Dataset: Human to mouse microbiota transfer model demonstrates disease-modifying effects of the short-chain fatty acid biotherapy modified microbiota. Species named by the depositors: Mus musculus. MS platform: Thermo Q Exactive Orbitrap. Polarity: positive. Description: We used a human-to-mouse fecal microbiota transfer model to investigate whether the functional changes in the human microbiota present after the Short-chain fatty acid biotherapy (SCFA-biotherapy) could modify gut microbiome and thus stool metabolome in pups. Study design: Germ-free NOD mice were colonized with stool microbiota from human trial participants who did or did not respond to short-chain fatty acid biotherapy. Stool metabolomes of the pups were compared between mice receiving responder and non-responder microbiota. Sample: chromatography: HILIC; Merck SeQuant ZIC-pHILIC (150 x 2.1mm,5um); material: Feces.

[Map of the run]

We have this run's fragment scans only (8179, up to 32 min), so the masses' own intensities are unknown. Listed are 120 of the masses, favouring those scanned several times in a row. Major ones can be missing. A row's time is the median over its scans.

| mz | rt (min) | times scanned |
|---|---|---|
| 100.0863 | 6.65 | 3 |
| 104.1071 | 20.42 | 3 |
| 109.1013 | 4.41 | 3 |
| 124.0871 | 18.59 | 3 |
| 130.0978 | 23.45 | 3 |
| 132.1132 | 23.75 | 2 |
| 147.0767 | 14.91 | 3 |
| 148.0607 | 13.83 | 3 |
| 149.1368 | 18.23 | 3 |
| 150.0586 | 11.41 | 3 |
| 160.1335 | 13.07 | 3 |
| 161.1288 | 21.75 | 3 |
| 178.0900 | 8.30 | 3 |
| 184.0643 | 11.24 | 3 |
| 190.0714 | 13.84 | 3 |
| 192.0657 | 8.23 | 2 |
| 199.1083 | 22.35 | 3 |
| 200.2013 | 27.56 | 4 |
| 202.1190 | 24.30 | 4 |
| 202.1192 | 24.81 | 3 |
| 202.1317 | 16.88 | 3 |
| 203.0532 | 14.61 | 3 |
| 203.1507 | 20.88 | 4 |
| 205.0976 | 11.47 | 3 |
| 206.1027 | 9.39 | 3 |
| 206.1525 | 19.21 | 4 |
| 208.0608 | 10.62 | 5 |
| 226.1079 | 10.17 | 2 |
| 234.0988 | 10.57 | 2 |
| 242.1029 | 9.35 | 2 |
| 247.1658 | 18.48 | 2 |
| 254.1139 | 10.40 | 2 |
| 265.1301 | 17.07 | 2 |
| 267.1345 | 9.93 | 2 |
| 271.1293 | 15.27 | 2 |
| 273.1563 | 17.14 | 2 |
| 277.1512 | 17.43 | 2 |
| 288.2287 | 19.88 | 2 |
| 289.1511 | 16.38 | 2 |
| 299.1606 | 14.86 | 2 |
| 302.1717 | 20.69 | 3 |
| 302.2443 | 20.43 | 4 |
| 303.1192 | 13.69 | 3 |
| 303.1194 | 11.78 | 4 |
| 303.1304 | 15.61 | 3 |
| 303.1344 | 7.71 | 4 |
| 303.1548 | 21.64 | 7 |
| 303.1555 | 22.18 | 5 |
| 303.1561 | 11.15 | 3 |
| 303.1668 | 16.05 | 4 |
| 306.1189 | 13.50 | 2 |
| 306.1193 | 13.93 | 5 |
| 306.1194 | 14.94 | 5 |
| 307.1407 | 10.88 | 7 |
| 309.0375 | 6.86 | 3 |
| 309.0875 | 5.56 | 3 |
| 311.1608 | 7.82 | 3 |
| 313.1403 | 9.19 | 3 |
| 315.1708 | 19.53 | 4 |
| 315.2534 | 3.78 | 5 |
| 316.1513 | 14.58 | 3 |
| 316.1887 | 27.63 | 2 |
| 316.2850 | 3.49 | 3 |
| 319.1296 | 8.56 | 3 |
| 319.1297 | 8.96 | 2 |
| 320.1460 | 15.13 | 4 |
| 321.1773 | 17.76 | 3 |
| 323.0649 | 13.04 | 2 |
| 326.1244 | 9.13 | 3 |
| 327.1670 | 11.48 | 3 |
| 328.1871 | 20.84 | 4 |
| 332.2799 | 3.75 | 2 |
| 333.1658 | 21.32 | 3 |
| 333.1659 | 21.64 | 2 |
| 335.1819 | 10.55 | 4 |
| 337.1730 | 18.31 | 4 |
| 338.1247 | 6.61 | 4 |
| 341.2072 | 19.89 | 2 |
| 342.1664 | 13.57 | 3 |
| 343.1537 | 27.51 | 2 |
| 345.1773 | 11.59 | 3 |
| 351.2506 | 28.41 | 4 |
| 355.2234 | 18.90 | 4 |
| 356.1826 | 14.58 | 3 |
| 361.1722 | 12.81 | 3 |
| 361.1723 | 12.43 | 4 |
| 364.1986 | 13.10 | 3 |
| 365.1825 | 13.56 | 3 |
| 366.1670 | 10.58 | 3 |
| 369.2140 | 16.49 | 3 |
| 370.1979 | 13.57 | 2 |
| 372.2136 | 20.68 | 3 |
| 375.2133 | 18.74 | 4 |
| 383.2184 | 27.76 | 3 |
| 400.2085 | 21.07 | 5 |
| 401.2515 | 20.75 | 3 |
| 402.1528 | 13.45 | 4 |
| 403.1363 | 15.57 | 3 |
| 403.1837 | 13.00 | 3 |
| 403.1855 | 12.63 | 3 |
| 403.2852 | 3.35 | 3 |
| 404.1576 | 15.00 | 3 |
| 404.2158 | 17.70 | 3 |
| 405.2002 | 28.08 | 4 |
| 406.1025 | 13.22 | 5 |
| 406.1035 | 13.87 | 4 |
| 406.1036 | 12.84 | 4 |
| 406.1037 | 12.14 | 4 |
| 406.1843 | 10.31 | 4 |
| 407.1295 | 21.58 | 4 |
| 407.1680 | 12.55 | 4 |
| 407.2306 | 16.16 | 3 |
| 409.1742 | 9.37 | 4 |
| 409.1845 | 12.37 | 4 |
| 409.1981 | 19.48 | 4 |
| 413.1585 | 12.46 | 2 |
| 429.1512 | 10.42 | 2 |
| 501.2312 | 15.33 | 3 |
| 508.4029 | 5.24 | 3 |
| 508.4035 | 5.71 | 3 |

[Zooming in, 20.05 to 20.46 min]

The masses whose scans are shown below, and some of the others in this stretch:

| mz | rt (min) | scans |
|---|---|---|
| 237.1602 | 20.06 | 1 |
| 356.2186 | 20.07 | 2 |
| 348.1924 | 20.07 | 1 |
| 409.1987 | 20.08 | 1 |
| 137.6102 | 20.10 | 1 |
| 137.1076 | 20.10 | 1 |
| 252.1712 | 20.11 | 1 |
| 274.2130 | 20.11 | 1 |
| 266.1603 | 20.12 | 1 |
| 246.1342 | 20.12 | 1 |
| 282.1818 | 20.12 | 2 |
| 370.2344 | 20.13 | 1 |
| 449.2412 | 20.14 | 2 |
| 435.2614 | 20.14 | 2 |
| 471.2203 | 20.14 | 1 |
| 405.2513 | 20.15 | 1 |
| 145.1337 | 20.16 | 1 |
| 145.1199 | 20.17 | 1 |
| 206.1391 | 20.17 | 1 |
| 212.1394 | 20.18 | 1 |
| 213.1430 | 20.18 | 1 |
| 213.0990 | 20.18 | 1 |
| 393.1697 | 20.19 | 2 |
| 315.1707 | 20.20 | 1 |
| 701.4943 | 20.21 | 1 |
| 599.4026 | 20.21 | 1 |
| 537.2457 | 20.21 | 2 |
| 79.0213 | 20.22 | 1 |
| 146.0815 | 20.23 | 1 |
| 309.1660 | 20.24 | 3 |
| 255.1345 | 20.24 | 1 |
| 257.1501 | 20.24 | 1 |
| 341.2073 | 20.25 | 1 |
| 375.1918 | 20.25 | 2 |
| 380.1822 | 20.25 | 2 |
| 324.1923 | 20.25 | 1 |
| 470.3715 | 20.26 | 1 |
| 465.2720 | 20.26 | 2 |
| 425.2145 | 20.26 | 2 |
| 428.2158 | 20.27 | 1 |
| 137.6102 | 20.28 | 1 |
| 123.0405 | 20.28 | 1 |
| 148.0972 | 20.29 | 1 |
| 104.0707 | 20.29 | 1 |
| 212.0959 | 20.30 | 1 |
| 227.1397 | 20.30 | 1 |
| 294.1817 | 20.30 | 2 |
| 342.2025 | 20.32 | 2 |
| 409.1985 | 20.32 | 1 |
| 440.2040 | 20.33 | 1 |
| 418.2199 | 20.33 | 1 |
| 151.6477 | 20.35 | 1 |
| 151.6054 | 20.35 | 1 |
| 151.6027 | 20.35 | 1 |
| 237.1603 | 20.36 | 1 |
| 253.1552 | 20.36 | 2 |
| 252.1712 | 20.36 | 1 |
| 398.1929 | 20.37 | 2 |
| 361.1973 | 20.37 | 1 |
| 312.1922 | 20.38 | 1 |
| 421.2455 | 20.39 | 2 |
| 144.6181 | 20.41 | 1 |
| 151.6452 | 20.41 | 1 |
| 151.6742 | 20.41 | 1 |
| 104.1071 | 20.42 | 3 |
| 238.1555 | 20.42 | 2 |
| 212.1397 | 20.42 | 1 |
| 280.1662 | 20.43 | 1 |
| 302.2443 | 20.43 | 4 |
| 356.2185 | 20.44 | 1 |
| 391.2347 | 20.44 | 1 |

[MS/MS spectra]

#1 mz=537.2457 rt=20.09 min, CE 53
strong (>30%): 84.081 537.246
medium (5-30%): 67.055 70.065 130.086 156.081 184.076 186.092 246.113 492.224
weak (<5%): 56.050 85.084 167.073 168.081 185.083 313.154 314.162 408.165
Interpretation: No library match. Ranked ion formulas (unconfirmed): C26H37N2O10+, score 0.54. Under C26H37N2O10+: assigned product ions: 492.224 C25H34NO9+, 408.165 C20H26NO8+, 246.113 C14H16NO3+, 186.092 C12H12NO+, 184.076 C12H10NO+, 168.081 C12H10N+, 156.081 C11H10N+, 130.086 C6H12NO2+, 84.081 C5H10N+, 70.065 C4H8N+, 67.055 C5H7+, 56.050 C3H6N+.

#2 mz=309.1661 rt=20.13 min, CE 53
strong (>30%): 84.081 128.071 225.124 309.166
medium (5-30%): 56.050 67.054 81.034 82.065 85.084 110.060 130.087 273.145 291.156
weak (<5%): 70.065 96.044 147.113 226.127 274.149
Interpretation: fructosyl-lysine, C12H24N2O7, [M+H]+, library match (level 2). SMILES NC(CCCCNCC(=O)C(O)C(O)C(O)CO)C(=O)O. Class: Carboxylic acids and derivatives.
Assigned peaks:
81.034 = C5H5O+
82.065 = C5H8N+
84.081 = C5H10N+
96.044 = C5H6NO+
110.060 = C6H8NO+
128.071 = C6H10NO2+
130.087 = C6H12NO2+
147.113 = C6H15N2O2+
225.124 = C11H17N2O3+
273.145 = C12H21N2O5+ (2 H2O lost)
291.156 = C12H23N2O6+ (H2O lost)
309.166 = C12H25N2O7+ precursor

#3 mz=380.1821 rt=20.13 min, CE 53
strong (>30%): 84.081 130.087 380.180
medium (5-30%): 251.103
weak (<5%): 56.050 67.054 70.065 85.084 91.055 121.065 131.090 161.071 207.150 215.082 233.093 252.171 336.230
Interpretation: Best ion formula, uncertain: C18H26N3O6+.
Assigned peaks:
56.050 = C3H6N+
67.054 = C5H7+
70.065 = C4H8N+
84.081 = C5H10N+
130.087 = C6H12NO2+
251.103 = C12H15N2O4+
380.180 = C18H26N3O6+ precursor

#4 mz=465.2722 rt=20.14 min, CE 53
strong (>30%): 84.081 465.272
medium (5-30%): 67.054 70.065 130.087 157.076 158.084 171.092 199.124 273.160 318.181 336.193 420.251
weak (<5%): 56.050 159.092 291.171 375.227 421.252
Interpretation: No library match. Ranked ion formulas (unconfirmed): C23H37N4O6+, score 0.09. Neutral losses: CH3NO to 420.251. Small ions: 171.092 C11H11N2+, 159.092 C10H11N2+, 157.076 C10H9N2+, 130.087 C6H12NO2+, 84.081 C5H10N+, 70.065 C4H8N+, 67.054 C5H7+, 56.050 C3H6N+. Commonly read as 84.081 (lysine or pipecolate immonium), though other structures fit.

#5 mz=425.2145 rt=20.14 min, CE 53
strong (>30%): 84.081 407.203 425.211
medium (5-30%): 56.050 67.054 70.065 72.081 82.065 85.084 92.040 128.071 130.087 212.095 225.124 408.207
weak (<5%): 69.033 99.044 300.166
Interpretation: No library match. Ranked ion formulas (unconfirmed): C17H33N2O10+, score 0.57. Top candidate: [M+H]+ of C17H32N2O10. Under C17H33N2O10+: assigned ions: 407.203 C17H31N2O9+, 300.166 C11H26NO8+, 225.124 C11H17N2O3+, 130.087 C6H12NO2+, 128.071 C6H10NO2+, 99.044 C5H7O2+, 84.081 C5H10N+, 82.065 C5H8N+, 72.081 C4H10N+, 70.065 C4H8N+, 69.033 C4H5O+, 67.054 C5H7+, 56.050 C3H6N+. Neutral losses: H2O to 407.203.

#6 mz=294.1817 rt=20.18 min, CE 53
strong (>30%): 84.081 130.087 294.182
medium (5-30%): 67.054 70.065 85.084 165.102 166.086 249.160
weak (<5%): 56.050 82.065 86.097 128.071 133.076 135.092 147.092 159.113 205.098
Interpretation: The ion is C15H24N3O3+. Likely class: Carboxylic acids and derivatives.
Assigned peaks:
56.050 = C3H6N+
67.054 = C5H7+
70.065 = C4H8N+
84.081 = C5H10N+
130.087 = C6H12NO2+
159.113 = C7H15N2O2+
165.102 = C9H13N2O+
166.086 = C9H12NO2+
205.098 = C11H13N2O2+ (C4H11NO lost)
249.160 = C14H21N2O2+ (CH3NO lost)
294.182 = C15H24N3O3+ precursor

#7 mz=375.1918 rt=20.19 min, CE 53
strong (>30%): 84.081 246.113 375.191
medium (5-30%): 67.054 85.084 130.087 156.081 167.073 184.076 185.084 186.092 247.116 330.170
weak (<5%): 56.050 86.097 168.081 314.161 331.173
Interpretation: Best ion formula, uncertain: C20H27N2O5+.
Assigned peaks:
56.050 = C3H6N+
67.054 = C5H7+
84.081 = C5H10N+
130.087 = C6H12NO2+
156.081 = C11H10N+
184.076 = C12H10NO+
186.092 = C12H12NO+
246.113 = C14H16NO3+
330.170 = C19H24NO4+ (CH3NO lost)
375.191 = C20H27N2O5+ precursor

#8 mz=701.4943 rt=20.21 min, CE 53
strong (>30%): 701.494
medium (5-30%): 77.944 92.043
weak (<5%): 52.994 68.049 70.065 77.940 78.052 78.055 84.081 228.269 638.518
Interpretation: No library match. No confident formula. Small ions: 84.081 C5H10N+, 78.055 C2H8NO2+, 70.065 C4H8N+, 68.049 C4H6N+. Commonly read as 84.081 (lysine or pipecolate immonium), 70.065 (proline immonium), though other structures fit.

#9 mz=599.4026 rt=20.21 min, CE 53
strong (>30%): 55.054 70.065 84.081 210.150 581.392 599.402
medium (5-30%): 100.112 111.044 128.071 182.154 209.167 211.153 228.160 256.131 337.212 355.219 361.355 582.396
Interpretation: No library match. Ranked ion formulas (unconfirmed): C30H55N4O8+, score 0.42. Neutral losses: H2O to 581.392. Small ions: 128.071 C6H10NO2+, 111.044 C6H7O2+, 100.112 C6H14N+, 84.081 C5H10N+, 70.065 C4H8N+, 55.054 C4H7+. Commonly read as 84.081 (lysine or pipecolate immonium), 70.065 (proline immonium), though other structures fit.

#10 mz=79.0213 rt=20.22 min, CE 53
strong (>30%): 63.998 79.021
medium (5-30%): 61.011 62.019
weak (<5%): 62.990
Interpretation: Best structure, with high confidence: Dimethyl sulfoxide, C[S+](C)[O-] (C2H6OS, [M+H]+).
Ranked candidates for C2H6OS [M+H]+:
0.90 Dimethyl sulfoxide, C[S+](C)[O-]
0.10 none of these
Assigned peaks:
61.011 = C2H5S+ (H2O lost)
62.990 = CH3OS+ (CH4 lost)
79.021 = C2H7OS+ precursor

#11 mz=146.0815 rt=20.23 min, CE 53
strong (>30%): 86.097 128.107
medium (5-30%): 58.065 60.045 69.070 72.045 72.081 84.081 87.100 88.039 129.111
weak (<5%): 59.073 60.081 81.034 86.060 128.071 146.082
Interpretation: The ion is C6H12NO3+.
Assigned peaks:
58.065 = C3H8N+ (C3H4O3 lost)
60.045 = C2H6NO+ (C4H6O2 lost)
60.081 = C3H10N+ (C3H2O3 lost)
69.070 = C5H9+ (CH3NO3 lost)
72.045 = C3H6NO+ (C3H6O2 lost)
72.081 = C4H10N+ (C2H2O3 lost)
84.081 = C5H10N+ (CH2O3 lost)
88.039 = C3H6NO2+ (C3H6O lost)
146.082 = C6H12NO3+ precursor

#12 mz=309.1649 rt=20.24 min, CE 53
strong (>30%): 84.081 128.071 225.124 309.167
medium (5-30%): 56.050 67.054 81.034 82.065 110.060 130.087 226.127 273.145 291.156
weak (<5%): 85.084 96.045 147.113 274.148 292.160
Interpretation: Level 2: fructosyl-lysine | C12H24N2O7 | [M+H]+ | NC(CCCCNCC(=O)C(O)C(O)C(O)CO)C(=O)O. Belongs to Carboxylic acids and derivatives.
Assigned peaks:
81.034 = C5H5O+
82.065 = C5H8N+
84.081 = C5H10N+
96.045 = C5H6NO+
110.060 = C6H8NO+
128.071 = C6H10NO2+
130.087 = C6H12NO2+
147.113 = C6H15N2O2+
225.124 = C11H17N2O3+
273.145 = C12H21N2O5+ (2 H2O lost)
291.156 = C12H23N2O6+ (H2O lost)
309.167 = C12H25N2O7+ precursor

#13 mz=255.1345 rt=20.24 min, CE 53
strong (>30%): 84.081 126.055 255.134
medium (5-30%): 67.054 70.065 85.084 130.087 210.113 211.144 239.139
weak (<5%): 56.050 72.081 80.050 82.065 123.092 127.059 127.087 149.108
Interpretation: The ion is C12H19N2O4+. Likely class: Carboxylic acids and derivatives.
Ranked candidates:
0.12 NC(CCCC[n+]1cc(O)cc(CO)c1)C(=O)O as [M]+
0.10 Pyridosine, Cc1cc(=O)c(O)cn1CCCCC(N)C(=O)O as [M+H]+
0.04 Cc1c(O)c(=O)ccn1CCCCC(N)C(=O)O as [M+H]+
0.74 none of these
Assigned peaks:
67.054 = C5H7+
70.065 = C4H8N+
84.081 = C5H10N+
126.055 = C6H8NO2+
130.087 = C6H12NO2+
149.108 = C9H13N2+
210.113 = C11H16NO3+ (CH3NO lost)
211.144 = C11H19N2O2+ (CO2 lost)
255.134 = C12H19N2O4+ precursor

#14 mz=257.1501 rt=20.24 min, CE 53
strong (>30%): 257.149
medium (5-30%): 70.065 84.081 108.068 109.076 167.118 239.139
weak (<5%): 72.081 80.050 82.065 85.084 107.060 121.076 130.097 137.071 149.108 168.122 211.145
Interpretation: Ion C12H21N2O4+; neutral C12H20N2O4, RDBE 4; structure open.
Assigned peaks:
70.065 = C4H8N+
72.081 = C4H10N+
80.050 = C5H6N+
82.065 = C5H8N+
84.081 = C5H10N+
107.060 = C6H7N2+
108.068 = C6H8N2+•
109.076 = C6H9N2+
121.076 = C7H9N2+
137.071 = C7H9N2O+
149.108 = C9H13N2+
167.118 = C9H15N2O+ (C3H6O3 lost)
211.145 = C11H19N2O2+ (CH2O2 lost)
239.139 = C12H19N2O3+ (H2O lost)
257.149 = C12H21N2O4+ precursor

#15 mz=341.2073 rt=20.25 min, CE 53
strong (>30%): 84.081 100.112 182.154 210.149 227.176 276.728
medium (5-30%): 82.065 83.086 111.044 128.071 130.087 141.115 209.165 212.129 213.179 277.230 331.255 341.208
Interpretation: Best ion formula, uncertain: C17H29N2O5+. The spectrum may be mixed.
Assigned peaks:
82.065 = C5H8N+
83.086 = C6H11+
84.081 = C5H10N+
100.112 = C6H14N+
111.044 = C6H7O2+
128.071 = C6H10NO2+
130.087 = C6H12NO2+
182.154 = C11H20NO+
209.165 = C12H21N2O+
210.149 = C12H20NO2+
212.129 = C11H18NO3+
227.176 = C12H23N2O2+
341.208 = C17H29N2O5+ precursor

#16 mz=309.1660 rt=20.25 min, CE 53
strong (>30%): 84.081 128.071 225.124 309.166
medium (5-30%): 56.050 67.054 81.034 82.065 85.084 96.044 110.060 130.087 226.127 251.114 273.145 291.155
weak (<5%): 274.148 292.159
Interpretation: [M+H]+ of fructosyl-lysine (C12H24N2O7); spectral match. NC(CCCCNCC(=O)C(O)C(O)C(O)CO)C(=O)O. Class: Organic acids and derivatives > Carboxylic acids and derivatives.
Assigned peaks:
81.034 = C5H5O+
82.065 = C5H8N+
84.081 = C5H10N+
96.044 = C5H6NO+
110.060 = C6H8NO+
128.071 = C6H10NO2+
130.087 = C6H12NO2+
225.124 = C11H17N2O3+
273.145 = C12H21N2O5+ (2 H2O lost)
291.155 = C12H23N2O6+ (H2O lost)
309.166 = C12H25N2O7+ precursor

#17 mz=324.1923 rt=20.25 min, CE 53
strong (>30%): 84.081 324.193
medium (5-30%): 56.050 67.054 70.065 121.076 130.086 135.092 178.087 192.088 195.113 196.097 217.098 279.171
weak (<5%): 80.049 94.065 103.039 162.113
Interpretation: Best ion formula, uncertain: C16H26N3O4+.
Assigned peaks:
56.050 = C3H6N+
67.054 = C5H7+
70.065 = C4H8N+
80.049 = C5H6N+
84.081 = C5H10N+
94.065 = C6H8N+
103.039 = C4H7O3+
121.076 = C7H9N2+
130.086 = C6H12NO2+
135.092 = C8H11N2+
162.113 = C7H16NO3+
178.087 = C10H12NO2+
195.113 = C10H15N2O2+
196.097 = C10H14NO3+
279.171 = C15H23N2O3+ (CH3NO lost)
324.193 = C16H26N3O4+ precursor

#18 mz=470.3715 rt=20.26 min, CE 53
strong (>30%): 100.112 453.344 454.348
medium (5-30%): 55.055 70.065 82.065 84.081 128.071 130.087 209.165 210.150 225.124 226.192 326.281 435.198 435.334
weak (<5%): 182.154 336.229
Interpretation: The ion is C24H48N5O4+. Another ion of the same compound would help confirm this.
Assigned peaks:
55.055 = C4H7+
70.065 = C4H8N+
82.065 = C5H8N+
84.081 = C5H10N+
100.112 = C6H14N+
128.071 = C6H10NO2+
130.087 = C6H12NO2+
182.154 = C11H20NO+
209.165 = C12H21N2O+
210.150 = C12H20NO2+
225.124 = C11H17N2O3+
226.192 = C12H24N3O+
326.281 = C18H36N3O2+
435.334 = C24H43N4O3+ (H2O + NH3 lost)
453.344 = C24H45N4O4+ (NH3 lost)

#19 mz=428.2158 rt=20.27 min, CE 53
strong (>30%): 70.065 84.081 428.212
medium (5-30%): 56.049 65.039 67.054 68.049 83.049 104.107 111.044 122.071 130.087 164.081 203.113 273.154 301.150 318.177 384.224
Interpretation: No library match. No confident formula. Small ions: 130.087 C6H12NO2+, 122.071 C6H8N3+, 111.044 C6H7O2+, 84.081 C5H10N+, 83.049 C5H7O+, 70.065 C4H8N+, 68.049 C4H6N+, 67.054 C5H7+, 65.039 C5H5+, 56.049 C3H6N+. Commonly read as 84.081 (lysine or pipecolate immonium), 70.065 (proline immonium), though other structures fit.

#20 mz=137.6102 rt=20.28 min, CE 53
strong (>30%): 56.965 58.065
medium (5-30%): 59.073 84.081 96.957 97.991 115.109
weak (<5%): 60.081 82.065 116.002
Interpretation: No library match. No confident formula.

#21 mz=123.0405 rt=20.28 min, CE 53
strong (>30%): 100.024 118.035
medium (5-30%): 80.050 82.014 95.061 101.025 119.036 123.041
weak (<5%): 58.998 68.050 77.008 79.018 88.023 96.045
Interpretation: Likely magnesium adduct ion: MgC4H7N2O+.

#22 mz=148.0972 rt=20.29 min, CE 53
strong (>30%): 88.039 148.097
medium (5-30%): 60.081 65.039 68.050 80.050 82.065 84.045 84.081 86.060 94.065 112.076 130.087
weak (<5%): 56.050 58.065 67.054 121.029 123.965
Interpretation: The ion is C6H14NO3+.
Assigned peaks:
56.050 = C3H6N+ (C3H8O3 lost)
58.065 = C3H8N+ (C3H6O3 lost)
60.081 = C3H10N+ (C3H4O3 lost)
65.039 = C5H5+
67.054 = C5H7+
68.050 = C4H6N+
80.050 = C5H6N+
82.065 = C5H8N+
84.045 = C4H6NO+
84.081 = C5H10N+ (CH2O2 + H2O lost)
86.060 = C4H8NO+ (C2H6O2 lost)
88.039 = C3H6NO2+ (C3H8O lost)
94.065 = C6H8N+ (3 H2O lost)
112.076 = C6H10NO+ (2 H2O lost)
130.087 = C6H12NO2+ (H2O lost)
148.097 = C6H14NO3+ precursor

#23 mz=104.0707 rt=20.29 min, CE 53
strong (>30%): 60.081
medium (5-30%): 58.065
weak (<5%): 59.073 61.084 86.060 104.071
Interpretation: Ion C4H10NO2+, likely [M+H]+ of C4H9NO2; structure open. The spectrum may be mixed.
Assigned peaks:
58.065 = C3H8N+ (CH2O2 lost)
60.081 = C3H10N+ (CO2 lost)
104.071 = C4H10NO2+ precursor

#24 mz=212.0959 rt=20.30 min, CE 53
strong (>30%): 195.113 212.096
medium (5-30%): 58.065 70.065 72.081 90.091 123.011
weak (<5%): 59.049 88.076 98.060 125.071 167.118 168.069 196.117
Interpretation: Ion C7H18NO4S+, likely [M+H]+ of C7H17NO4S; structure open. Likely class: Organic sulfonic acids and derivatives.
Ranked candidates for C7H17NO4S [M+H]+:
0.26 C[N+](C)(CCO)CCCS(=O)(=O)[O-]
0.74 none of these
Assigned peaks:
58.065 = C3H8N+
70.065 = C4H8N+
72.081 = C4H10N+
88.076 = C4H10NO+
90.091 = C4H12NO+
98.060 = C5H8NO+
123.011 = C3H7O3S+ (C4H11NO lost)
168.069 = C5H14NO3S+ (C2H4O lost)
212.096 = C7H18NO4S+ precursor

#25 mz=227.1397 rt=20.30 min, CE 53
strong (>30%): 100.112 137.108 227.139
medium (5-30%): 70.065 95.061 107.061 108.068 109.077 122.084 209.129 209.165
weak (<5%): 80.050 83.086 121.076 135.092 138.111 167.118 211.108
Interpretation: Ion C11H19N2O3+, likely [M+H]+ of C11H18N2O3; structure open.
Assigned peaks:
70.065 = C4H8N+
80.050 = C5H6N+
83.086 = C6H11+
95.061 = C5H7N2+
100.112 = C6H14N+
107.061 = C6H7N2+
108.068 = C6H8N2+•
109.077 = C6H9N2+
121.076 = C7H9N2+
122.084 = C7H10N2+•
135.092 = C8H11N2+ (C3H8O3 lost)
137.108 = C8H13N2+ (C3H6O3 lost)
167.118 = C9H15N2O+ (C2H4O2 lost)
209.129 = C11H17N2O2+ (H2O lost)
211.108 = C10H15N2O3+ (CH4 lost)
227.139 = C11H19N2O3+ precursor

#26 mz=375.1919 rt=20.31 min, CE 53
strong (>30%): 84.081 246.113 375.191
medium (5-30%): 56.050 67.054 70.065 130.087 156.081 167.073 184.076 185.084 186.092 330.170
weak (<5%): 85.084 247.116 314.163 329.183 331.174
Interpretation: Best ion formula, uncertain: C20H27N2O5+.
Assigned peaks:
56.050 = C3H6N+
67.054 = C5H7+
70.065 = C4H8N+
84.081 = C5H10N+
130.087 = C6H12NO2+
156.081 = C11H10N+
184.076 = C12H10NO+
186.092 = C12H12NO+
246.113 = C14H16NO3+
330.170 = C19H24NO4+ (CH3NO lost)
375.191 = C20H27N2O5+ precursor

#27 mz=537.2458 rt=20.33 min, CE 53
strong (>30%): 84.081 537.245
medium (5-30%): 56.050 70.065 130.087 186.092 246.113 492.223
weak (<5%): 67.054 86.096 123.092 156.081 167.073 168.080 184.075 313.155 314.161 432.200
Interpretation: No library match. Ranked ion formulas (unconfirmed): C26H37N2O10+, score 0.26. Neutral losses: CH3NO to 492.223. Small ions: 156.081 C11H10N+, 130.087 C6H12NO2+, 86.096 C5H12N+, 84.081 C5H10N+, 70.065 C4H8N+, 67.054 C5H7+, 56.050 C3H6N+. Commonly read as 84.081 (lysine or pipecolate immonium), though other structures fit.

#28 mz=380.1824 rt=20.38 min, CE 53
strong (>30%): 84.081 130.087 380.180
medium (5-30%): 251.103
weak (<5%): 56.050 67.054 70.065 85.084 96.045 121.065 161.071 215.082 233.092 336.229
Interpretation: Best ion formula, uncertain: C18H26N3O6+.
Assigned peaks:
56.050 = C3H6N+
67.054 = C5H7+
70.065 = C4H8N+
84.081 = C5H10N+
130.087 = C6H12NO2+
251.103 = C12H15N2O4+
380.180 = C18H26N3O6+ precursor

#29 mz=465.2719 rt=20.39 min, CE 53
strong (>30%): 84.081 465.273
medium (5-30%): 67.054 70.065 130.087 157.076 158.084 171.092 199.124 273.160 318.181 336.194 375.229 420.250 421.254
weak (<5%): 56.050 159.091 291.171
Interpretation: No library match. Ranked ion formulas (unconfirmed): C23H37N4O6+, score 0.44. Neutral losses: CH3NO to 420.250. Small ions: 171.092 C11H11N2+, 157.076 C10H9N2+, 130.087 C6H12NO2+, 84.081 C5H10N+, 70.065 C4H8N+, 67.054 C5H7+, 56.050 C3H6N+. Commonly read as 84.081 (lysine or pipecolate immonium), 70.065 (proline immonium), though other structures fit.

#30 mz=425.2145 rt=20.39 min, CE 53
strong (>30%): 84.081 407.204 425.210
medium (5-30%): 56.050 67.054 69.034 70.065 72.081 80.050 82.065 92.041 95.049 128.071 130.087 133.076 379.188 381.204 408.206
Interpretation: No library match. Ranked ion formulas (unconfirmed): C17H33N2O10+, score 0.54. Top candidate: [M+H]+ of C17H32N2O10. Under C17H33N2O10+: fragment formulas: 407.204 C17H31N2O9+, 133.076 C8H9N2+, 130.087 C6H12NO2+, 128.071 C6H10NO2+, 95.049 C6H7O+, 84.081 C5H10N+, 82.065 C5H8N+, 80.050 C5H6N+, 72.081 C4H10N+, 70.065 C4H8N+, 69.034 C4H5O+, 67.054 C5H7+, 56.050 C3H6N+. Neutral losses: H2O to 407.204.

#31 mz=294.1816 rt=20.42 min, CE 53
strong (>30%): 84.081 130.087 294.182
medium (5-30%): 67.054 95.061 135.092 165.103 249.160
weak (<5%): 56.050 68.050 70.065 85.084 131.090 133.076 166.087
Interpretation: The ion is C15H24N3O3+. Likely class: Carboxylic acids and derivatives.
Assigned peaks:
67.054 = C5H7+
70.065 = C4H8N+
84.081 = C5H10N+
95.061 = C5H7N2+
130.087 = C6H12NO2+
135.092 = C8H11N2+
165.103 = C9H13N2O+
166.087 = C9H12NO2+
249.160 = C14H21N2O2+ (CH3NO lost)
294.182 = C15H24N3O3+ precursor

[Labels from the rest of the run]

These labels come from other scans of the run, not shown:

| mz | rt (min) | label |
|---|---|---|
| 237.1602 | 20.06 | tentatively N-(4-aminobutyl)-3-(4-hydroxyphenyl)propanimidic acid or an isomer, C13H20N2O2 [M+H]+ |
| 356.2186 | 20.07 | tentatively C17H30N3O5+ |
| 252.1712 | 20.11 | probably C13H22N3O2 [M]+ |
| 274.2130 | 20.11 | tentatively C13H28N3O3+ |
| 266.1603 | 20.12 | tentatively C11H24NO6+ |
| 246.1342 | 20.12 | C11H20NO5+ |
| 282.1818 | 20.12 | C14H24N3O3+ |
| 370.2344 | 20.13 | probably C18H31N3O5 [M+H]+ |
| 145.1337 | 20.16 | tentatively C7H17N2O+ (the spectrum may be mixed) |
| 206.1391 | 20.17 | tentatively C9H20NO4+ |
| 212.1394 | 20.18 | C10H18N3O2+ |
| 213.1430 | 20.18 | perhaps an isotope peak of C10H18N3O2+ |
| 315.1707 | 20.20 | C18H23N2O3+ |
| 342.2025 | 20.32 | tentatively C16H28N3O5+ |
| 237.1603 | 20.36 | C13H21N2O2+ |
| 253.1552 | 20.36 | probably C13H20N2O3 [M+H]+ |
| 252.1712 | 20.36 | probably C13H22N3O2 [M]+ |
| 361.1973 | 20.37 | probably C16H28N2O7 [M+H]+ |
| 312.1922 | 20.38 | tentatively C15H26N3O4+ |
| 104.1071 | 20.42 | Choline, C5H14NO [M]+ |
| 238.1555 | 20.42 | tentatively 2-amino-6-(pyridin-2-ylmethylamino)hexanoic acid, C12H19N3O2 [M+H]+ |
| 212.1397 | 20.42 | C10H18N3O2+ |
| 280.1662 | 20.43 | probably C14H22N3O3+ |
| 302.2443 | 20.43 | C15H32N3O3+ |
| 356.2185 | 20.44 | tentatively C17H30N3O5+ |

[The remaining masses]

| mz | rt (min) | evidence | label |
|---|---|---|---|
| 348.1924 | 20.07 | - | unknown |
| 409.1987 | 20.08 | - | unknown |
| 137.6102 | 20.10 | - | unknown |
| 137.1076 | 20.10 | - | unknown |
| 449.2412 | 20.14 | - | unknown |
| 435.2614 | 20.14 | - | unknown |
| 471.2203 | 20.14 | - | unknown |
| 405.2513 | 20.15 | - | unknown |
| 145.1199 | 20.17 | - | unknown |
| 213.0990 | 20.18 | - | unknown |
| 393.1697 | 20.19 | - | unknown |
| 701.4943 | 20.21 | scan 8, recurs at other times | unknown (perhaps background, or a peak's tail) |
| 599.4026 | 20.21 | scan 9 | unknown |
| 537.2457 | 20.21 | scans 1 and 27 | unknown |
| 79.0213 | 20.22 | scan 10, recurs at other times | Dimethyl sulfoxide, C2H6OS [M+H]+, usually a lab contaminant (perhaps background, or a peak's tail) |
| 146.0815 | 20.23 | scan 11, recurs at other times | C6H12NO3+ (perhaps background, or a peak's tail) |
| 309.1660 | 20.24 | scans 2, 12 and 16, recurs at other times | putatively fructosyl-lysine, C12H24N2O7 [M+H]+ (perhaps background, or a peak's tail) |
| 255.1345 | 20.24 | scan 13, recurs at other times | C12H19N2O4+ (perhaps background, or a peak's tail) |
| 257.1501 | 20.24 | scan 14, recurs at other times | C12H21N2O4+ (perhaps background, or a peak's tail) |
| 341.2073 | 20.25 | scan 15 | tentatively C17H29N2O5+ (the spectrum may be mixed) |
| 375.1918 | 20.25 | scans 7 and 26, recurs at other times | tentatively C20H27N2O5+ (perhaps background, or a peak's tail) |
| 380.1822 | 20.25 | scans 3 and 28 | tentatively C18H26N3O6+ |
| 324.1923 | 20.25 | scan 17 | tentatively C16H26N3O4+ |
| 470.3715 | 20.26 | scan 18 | probably C24H48N5O4+ |
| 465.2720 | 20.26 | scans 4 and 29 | unknown |
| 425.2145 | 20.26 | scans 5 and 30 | unknown |
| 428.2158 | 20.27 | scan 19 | unknown |
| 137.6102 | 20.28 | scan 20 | unknown |
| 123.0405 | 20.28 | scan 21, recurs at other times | probably a magnesium adduct ion (perhaps background, or a peak's tail) |
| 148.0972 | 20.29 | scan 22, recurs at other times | C6H14NO3+ (perhaps background, or a peak's tail) |
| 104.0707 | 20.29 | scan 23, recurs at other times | probably C4H9NO2 [M+H]+ (the spectrum may be mixed) (perhaps background, or a peak's tail) |
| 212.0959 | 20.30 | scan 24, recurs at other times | probably C7H17NO4S [M+H]+ (perhaps background, or a peak's tail) |
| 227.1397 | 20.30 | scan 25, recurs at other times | probably C11H18N2O3 [M+H]+ (perhaps background, or a peak's tail) |
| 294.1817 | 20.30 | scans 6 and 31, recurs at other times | C15H24N3O3+ (perhaps background, or a peak's tail) |
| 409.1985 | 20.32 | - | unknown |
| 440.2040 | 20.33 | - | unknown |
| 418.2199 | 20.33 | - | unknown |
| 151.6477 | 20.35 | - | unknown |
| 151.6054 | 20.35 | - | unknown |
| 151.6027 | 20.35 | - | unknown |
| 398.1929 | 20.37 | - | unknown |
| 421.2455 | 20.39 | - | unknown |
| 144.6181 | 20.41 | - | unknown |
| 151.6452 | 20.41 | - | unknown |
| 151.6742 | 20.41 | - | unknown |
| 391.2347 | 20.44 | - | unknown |